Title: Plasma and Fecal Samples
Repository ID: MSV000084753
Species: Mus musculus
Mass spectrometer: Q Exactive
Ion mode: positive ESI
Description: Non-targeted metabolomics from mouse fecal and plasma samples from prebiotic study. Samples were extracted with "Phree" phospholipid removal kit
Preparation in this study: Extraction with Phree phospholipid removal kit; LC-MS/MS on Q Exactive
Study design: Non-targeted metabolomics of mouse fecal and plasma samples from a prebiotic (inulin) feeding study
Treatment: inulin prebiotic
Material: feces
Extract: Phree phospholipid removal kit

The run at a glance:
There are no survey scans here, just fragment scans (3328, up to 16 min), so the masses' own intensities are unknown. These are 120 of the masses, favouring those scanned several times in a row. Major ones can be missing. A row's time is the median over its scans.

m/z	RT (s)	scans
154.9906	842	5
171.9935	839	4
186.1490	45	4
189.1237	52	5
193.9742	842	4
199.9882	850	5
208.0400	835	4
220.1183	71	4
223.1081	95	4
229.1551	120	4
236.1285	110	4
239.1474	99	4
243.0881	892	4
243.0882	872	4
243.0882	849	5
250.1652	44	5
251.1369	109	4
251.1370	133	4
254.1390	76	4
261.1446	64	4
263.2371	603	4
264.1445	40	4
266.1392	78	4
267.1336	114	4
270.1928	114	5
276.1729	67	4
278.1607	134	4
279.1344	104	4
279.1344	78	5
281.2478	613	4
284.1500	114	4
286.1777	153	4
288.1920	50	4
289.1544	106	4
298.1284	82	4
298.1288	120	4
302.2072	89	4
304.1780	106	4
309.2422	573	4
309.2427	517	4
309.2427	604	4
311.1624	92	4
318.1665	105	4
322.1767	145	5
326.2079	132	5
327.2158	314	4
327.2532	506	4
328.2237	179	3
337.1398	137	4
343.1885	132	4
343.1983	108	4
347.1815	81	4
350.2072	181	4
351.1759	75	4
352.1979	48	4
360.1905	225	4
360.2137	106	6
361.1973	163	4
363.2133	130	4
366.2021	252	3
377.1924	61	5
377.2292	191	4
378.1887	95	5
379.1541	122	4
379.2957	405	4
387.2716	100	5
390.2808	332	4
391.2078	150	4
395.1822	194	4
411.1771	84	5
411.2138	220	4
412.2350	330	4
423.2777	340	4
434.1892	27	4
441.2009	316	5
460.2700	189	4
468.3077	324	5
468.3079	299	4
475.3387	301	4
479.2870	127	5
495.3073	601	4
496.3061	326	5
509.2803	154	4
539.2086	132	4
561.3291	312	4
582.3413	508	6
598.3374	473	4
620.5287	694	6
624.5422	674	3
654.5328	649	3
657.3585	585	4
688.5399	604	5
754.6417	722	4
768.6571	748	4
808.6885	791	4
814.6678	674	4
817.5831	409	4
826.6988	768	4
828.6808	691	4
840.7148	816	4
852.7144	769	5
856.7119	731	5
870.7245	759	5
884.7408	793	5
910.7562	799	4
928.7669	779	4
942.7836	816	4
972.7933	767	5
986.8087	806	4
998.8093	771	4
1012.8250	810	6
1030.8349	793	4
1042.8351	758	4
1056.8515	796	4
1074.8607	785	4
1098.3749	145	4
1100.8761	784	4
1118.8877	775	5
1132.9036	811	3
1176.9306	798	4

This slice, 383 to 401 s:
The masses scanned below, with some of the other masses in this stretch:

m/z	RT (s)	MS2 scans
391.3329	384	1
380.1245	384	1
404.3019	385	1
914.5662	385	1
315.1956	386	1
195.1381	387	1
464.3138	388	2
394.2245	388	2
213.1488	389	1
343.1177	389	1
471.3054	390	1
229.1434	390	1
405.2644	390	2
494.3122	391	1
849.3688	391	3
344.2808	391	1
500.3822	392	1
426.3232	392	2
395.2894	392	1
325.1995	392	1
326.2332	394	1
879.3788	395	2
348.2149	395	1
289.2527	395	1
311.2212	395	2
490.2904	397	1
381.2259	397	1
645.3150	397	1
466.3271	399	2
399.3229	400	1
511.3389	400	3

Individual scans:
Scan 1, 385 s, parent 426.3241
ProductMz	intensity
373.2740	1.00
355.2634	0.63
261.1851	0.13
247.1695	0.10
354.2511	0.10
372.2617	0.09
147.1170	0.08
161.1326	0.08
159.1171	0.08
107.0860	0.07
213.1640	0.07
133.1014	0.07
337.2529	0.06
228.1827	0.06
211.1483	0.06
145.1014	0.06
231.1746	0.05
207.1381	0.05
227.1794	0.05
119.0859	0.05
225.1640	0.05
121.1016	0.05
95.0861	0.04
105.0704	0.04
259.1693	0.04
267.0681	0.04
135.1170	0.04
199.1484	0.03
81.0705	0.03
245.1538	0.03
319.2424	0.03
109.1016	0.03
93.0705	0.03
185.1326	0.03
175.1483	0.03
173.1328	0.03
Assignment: [M+NH4]+ of C24H40O5: Muricholic acid, CC(CCC(=O)O)C1CCC2C3C(O)C(O)C4CC(O)CCC4(C)C3CCC12C, or an isomer much like it.
Candidates for C24H40O5 [M+NH4]+, with the chance of each:
  Muricholic acid, CC(CCC(=O)O)C1CCC2C3C(O)C(O)C4CC(O)CCC4(C)C3CCC12C, p=0.46
  CC(CCC(=O)O)C1CCC2C3C(O)CC4CC(O)CCC4(C)C3C(O)CC12C, p=0.05
  other, p=0.49

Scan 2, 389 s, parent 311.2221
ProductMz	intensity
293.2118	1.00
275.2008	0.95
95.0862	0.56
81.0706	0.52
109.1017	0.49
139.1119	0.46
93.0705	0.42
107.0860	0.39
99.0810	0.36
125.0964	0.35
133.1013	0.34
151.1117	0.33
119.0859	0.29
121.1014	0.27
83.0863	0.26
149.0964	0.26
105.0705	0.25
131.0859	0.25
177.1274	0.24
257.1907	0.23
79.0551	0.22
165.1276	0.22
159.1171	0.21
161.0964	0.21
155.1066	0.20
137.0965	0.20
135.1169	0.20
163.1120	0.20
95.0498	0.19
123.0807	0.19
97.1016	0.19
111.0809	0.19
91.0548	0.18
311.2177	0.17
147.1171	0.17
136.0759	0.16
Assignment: The ion is C18H31O4+.

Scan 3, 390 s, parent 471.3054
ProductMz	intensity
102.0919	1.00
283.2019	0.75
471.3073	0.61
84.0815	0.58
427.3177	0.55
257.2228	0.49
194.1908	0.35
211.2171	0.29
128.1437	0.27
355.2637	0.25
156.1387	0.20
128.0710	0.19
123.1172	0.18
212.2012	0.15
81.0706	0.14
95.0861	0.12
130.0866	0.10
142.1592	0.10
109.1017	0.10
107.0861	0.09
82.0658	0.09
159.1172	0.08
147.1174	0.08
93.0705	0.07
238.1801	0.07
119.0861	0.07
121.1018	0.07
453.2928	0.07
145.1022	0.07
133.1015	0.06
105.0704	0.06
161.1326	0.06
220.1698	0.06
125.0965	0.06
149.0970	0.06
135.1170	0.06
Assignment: Losses from the precursor: CO2 to 427.3177. Tentative composition C24H43N2O7+. This scan alone may not settle the call.

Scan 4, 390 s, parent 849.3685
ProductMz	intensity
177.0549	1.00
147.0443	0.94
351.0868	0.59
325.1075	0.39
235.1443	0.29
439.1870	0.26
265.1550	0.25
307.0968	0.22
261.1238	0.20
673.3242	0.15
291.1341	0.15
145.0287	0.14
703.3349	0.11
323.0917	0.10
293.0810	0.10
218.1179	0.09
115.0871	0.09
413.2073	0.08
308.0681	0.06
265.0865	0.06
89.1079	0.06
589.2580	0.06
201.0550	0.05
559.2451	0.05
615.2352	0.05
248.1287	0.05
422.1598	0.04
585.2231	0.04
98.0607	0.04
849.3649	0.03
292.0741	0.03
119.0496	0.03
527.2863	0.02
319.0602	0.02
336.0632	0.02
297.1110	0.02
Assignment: Ion C47H53N4O11+, likely [M+H]+ of C47H52N4O11; structure open.

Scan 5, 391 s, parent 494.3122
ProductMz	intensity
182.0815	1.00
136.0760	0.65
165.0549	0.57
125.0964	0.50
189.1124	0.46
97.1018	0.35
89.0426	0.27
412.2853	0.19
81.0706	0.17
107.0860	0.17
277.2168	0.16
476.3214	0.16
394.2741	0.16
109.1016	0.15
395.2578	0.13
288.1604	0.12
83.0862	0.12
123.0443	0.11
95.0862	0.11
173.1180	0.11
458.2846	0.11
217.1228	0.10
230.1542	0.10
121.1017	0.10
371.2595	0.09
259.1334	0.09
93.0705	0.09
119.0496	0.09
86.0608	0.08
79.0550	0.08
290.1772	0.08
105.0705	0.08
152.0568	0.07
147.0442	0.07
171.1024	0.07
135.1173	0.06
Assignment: Ion C27H44NO7+, likely [M+H]+ of C27H43NO7; structure open.

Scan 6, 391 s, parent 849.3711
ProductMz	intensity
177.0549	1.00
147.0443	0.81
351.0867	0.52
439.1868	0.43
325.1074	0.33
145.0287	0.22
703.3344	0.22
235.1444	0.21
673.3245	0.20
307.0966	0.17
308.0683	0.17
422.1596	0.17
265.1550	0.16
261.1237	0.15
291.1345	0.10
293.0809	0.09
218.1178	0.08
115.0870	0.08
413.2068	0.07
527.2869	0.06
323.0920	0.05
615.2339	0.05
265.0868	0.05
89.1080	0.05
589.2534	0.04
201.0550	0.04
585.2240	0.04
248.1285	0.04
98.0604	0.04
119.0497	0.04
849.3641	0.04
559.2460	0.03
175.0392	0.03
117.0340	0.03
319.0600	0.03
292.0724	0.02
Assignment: Ion C47H53N4O11+, likely [M+H]+ of C47H52N4O11; structure open.

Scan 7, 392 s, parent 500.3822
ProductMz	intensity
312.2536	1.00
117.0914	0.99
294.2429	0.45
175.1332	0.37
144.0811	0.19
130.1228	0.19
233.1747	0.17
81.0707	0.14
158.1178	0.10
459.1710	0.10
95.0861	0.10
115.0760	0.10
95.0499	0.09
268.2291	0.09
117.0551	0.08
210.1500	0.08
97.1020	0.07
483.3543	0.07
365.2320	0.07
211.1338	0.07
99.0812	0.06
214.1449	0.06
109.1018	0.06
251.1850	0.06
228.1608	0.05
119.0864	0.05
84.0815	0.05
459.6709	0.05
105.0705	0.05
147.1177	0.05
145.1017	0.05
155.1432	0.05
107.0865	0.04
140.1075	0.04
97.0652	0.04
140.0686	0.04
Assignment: Tentative composition C24H54NO9+. This scan alone may not settle the call.

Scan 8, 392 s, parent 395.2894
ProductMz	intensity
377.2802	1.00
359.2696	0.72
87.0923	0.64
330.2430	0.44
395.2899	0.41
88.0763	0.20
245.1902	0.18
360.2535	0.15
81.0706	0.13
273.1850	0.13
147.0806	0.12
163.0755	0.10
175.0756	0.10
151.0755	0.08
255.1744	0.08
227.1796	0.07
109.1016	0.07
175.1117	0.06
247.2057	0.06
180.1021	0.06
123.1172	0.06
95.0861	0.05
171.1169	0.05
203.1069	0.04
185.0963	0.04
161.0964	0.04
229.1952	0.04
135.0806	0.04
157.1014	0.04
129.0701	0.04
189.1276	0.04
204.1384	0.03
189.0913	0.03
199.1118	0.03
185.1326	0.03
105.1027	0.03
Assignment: Losses from the precursor: H2O to 377.2802, H2O + NH3 to 360.2535, 2 H2O to 359.2696. Ion C22H39N2O4+, likely [M+H]+ of C22H38N2O4; structure open.

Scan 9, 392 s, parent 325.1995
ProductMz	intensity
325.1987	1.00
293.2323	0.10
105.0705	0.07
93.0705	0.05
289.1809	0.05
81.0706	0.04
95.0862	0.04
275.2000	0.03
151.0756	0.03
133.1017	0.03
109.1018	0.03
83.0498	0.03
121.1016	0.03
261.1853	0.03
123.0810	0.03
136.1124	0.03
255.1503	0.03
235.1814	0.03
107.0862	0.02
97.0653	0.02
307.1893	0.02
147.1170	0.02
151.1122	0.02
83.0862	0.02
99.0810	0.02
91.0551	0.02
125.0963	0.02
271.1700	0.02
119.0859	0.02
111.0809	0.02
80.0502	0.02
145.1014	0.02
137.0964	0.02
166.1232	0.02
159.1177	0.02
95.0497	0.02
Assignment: Losses from the precursor: H2O to 307.1893. Ion C16H30NaO5+, likely [M+Na]+ of C16H30O5; structure open. This ion alone may not settle the call.

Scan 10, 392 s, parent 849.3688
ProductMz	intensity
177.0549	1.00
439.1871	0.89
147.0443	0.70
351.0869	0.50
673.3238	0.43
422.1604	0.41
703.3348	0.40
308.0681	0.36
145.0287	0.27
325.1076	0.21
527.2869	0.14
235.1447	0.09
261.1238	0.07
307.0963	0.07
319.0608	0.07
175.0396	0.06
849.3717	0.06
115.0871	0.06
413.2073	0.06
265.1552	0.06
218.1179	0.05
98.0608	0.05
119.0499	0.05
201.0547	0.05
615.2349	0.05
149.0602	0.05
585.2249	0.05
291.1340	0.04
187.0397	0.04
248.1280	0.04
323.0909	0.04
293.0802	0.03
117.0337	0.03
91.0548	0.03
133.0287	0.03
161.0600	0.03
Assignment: Ion C47H53N4O11+, likely [M+H]+ of C47H52N4O11; structure open.

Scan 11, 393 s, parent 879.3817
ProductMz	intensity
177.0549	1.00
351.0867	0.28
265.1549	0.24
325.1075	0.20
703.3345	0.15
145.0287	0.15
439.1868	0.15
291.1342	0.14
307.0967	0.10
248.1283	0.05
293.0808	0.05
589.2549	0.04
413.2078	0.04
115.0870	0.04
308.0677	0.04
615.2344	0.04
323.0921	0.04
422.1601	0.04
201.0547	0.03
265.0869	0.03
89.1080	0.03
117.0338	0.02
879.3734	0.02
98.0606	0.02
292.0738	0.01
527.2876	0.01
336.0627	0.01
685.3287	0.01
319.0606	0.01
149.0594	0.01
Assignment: Ion C48H55N4O12+, likely [M+H]+ of C48H54N4O12; structure open.

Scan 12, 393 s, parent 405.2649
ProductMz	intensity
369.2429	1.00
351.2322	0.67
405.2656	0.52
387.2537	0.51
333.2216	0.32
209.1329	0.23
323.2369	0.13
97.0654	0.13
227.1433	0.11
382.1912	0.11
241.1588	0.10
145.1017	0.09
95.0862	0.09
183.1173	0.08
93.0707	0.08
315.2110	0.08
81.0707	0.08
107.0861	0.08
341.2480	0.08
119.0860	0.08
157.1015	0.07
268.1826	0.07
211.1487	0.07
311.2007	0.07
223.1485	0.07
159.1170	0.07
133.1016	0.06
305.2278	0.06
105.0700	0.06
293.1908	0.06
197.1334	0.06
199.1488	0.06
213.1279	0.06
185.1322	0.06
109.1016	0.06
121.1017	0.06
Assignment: Ion C24H37O5+, likely [M+H]+ of C24H36O5; structure open.
Candidates for C24H36O5 [M+H]+, with the chance of each:
  12alpha-hydroxy-3,7-diketocholanic acid, CC(CCC(=O)O)C1CCC2C3C(=O)CC4CC(=O)CCC4(C)C3CC(O)C12C, p=0.15
  3alpha,12alpha-Dihydroxy-6-oxo-5beta-chol-7-en-24-oic Acid, CC(CCC(=O)O)C1CCC2C3=CC(=O)C4CC(O)CCC4(C)C3CC(O)C21C, p=0.09
  6,7-diketolithocholic acid, CC(CCC(=O)O)C1CCC2C3C(=O)C(=O)C4CC(O)CCC4(C)C3CCC12C, p=0.04
  3alpha-Hydroxy-1,7-dioxo-5beta-cholan-24-oic Acid, CC(CCC(=O)O)C1CCC2C3C(=O)CC4CC(O)CC(=O)C4(C)C3CCC12C, p=0.04
  2beta,3beta-Dihydroxy-6-oxo-5alpha-chol-7-en-24-oic acid, CC(CCC(=O)O)C1CCC2C3=CC(=O)C4CC(O)C(O)CC4(C)C3CCC21C, p=0.03
  other, p=0.65

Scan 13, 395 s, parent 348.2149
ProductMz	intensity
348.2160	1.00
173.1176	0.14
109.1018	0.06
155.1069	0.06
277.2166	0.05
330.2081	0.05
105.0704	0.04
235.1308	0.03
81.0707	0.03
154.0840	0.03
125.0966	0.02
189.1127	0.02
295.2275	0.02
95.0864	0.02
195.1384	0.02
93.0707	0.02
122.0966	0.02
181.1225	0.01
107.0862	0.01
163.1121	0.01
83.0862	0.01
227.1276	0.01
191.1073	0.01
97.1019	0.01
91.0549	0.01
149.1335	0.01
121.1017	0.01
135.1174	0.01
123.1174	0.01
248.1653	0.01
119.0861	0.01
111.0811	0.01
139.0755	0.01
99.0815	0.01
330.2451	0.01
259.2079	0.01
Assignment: Tentative composition C18H31NNaO4+.

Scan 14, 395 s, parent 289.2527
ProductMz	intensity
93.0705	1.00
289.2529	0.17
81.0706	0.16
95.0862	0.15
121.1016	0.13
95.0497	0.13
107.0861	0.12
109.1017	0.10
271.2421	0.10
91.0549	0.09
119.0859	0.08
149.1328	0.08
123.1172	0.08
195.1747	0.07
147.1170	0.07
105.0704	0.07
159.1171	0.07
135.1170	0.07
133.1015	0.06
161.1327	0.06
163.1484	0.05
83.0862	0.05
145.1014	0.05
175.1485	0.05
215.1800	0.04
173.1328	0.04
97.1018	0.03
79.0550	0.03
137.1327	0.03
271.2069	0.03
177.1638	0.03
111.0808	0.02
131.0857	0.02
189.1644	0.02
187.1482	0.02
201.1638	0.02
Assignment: The ion is C20H33O+. Likely class: Prenol lipids.

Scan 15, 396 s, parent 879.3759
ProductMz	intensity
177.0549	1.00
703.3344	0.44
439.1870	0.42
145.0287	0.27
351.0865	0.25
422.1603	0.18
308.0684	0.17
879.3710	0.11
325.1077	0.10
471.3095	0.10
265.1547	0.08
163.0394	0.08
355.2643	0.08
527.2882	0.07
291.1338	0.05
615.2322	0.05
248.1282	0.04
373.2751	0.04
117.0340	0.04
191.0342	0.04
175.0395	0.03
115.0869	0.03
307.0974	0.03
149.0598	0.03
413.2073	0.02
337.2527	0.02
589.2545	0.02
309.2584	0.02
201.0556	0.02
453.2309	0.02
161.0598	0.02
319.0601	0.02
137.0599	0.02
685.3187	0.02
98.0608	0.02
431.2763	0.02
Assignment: Ion C48H55N4O12+, likely [M+H]+ of C48H54N4O12; structure open.

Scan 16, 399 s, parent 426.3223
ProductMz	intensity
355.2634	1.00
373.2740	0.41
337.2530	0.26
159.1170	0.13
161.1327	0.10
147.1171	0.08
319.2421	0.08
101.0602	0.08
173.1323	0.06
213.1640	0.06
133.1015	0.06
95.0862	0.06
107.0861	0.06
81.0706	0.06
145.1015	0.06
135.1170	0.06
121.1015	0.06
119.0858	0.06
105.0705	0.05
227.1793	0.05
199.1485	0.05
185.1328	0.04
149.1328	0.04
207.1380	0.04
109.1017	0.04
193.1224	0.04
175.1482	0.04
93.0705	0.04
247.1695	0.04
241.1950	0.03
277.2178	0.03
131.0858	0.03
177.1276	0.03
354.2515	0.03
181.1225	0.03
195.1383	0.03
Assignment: [M+NH4]+ of C24H40O5: Muricholic acid, CC(CCC(=O)O)C1CCC2C3C(O)C(O)C4CC(O)CCC4(C)C3CCC12C, or an isomer much like it.
Candidates for C24H40O5 [M+NH4]+, with the chance of each:
  Muricholic acid, CC(CCC(=O)O)C1CCC2C3C(O)C(O)C4CC(O)CCC4(C)C3CCC12C, p=0.49
  CC(CCC(=O)O)C1CCC2C3C(O)CC4CC(O)CCC4(C)C3C(O)CC12C, p=0.05
  other, p=0.46

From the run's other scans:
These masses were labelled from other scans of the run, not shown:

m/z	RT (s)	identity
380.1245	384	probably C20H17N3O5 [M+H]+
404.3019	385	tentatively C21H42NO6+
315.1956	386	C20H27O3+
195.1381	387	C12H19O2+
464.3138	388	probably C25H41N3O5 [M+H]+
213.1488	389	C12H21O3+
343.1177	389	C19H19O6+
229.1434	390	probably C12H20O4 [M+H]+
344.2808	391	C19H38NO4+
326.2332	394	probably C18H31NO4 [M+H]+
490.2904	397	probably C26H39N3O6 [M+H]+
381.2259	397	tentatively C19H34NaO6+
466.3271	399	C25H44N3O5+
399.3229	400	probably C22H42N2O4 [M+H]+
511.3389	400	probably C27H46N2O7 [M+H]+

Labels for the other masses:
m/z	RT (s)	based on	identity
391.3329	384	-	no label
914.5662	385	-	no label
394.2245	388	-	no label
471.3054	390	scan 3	tentatively C24H43N2O7+
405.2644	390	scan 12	probably C24H36O5 [M+H]+
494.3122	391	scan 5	probably C27H43NO7 [M+H]+
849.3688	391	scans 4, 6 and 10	probably C47H52N4O11 [M+H]+
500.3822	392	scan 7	tentatively C24H54NO9+
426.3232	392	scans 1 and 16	Muricholic acid or an isomer, C24H40O5 [M+NH4]+
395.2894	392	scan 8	probably C22H38N2O4 [M+H]+
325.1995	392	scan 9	probably C16H30O5 [M+Na]+
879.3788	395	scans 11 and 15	probably C48H54N4O12 [M+H]+
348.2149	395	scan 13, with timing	probably [M+Na]+ of the molecule that gives 326.2332 (C18H31NO4)
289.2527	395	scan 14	C20H33O+
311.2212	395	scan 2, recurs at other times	C18H31O4+ (perhaps background, or a peak's tail)
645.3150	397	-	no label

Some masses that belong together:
- At 394 s, 2 masses probably come from one molecule, C18H31NO4: 326.2332 [M+H]+ and 348.2149 [M+Na]+.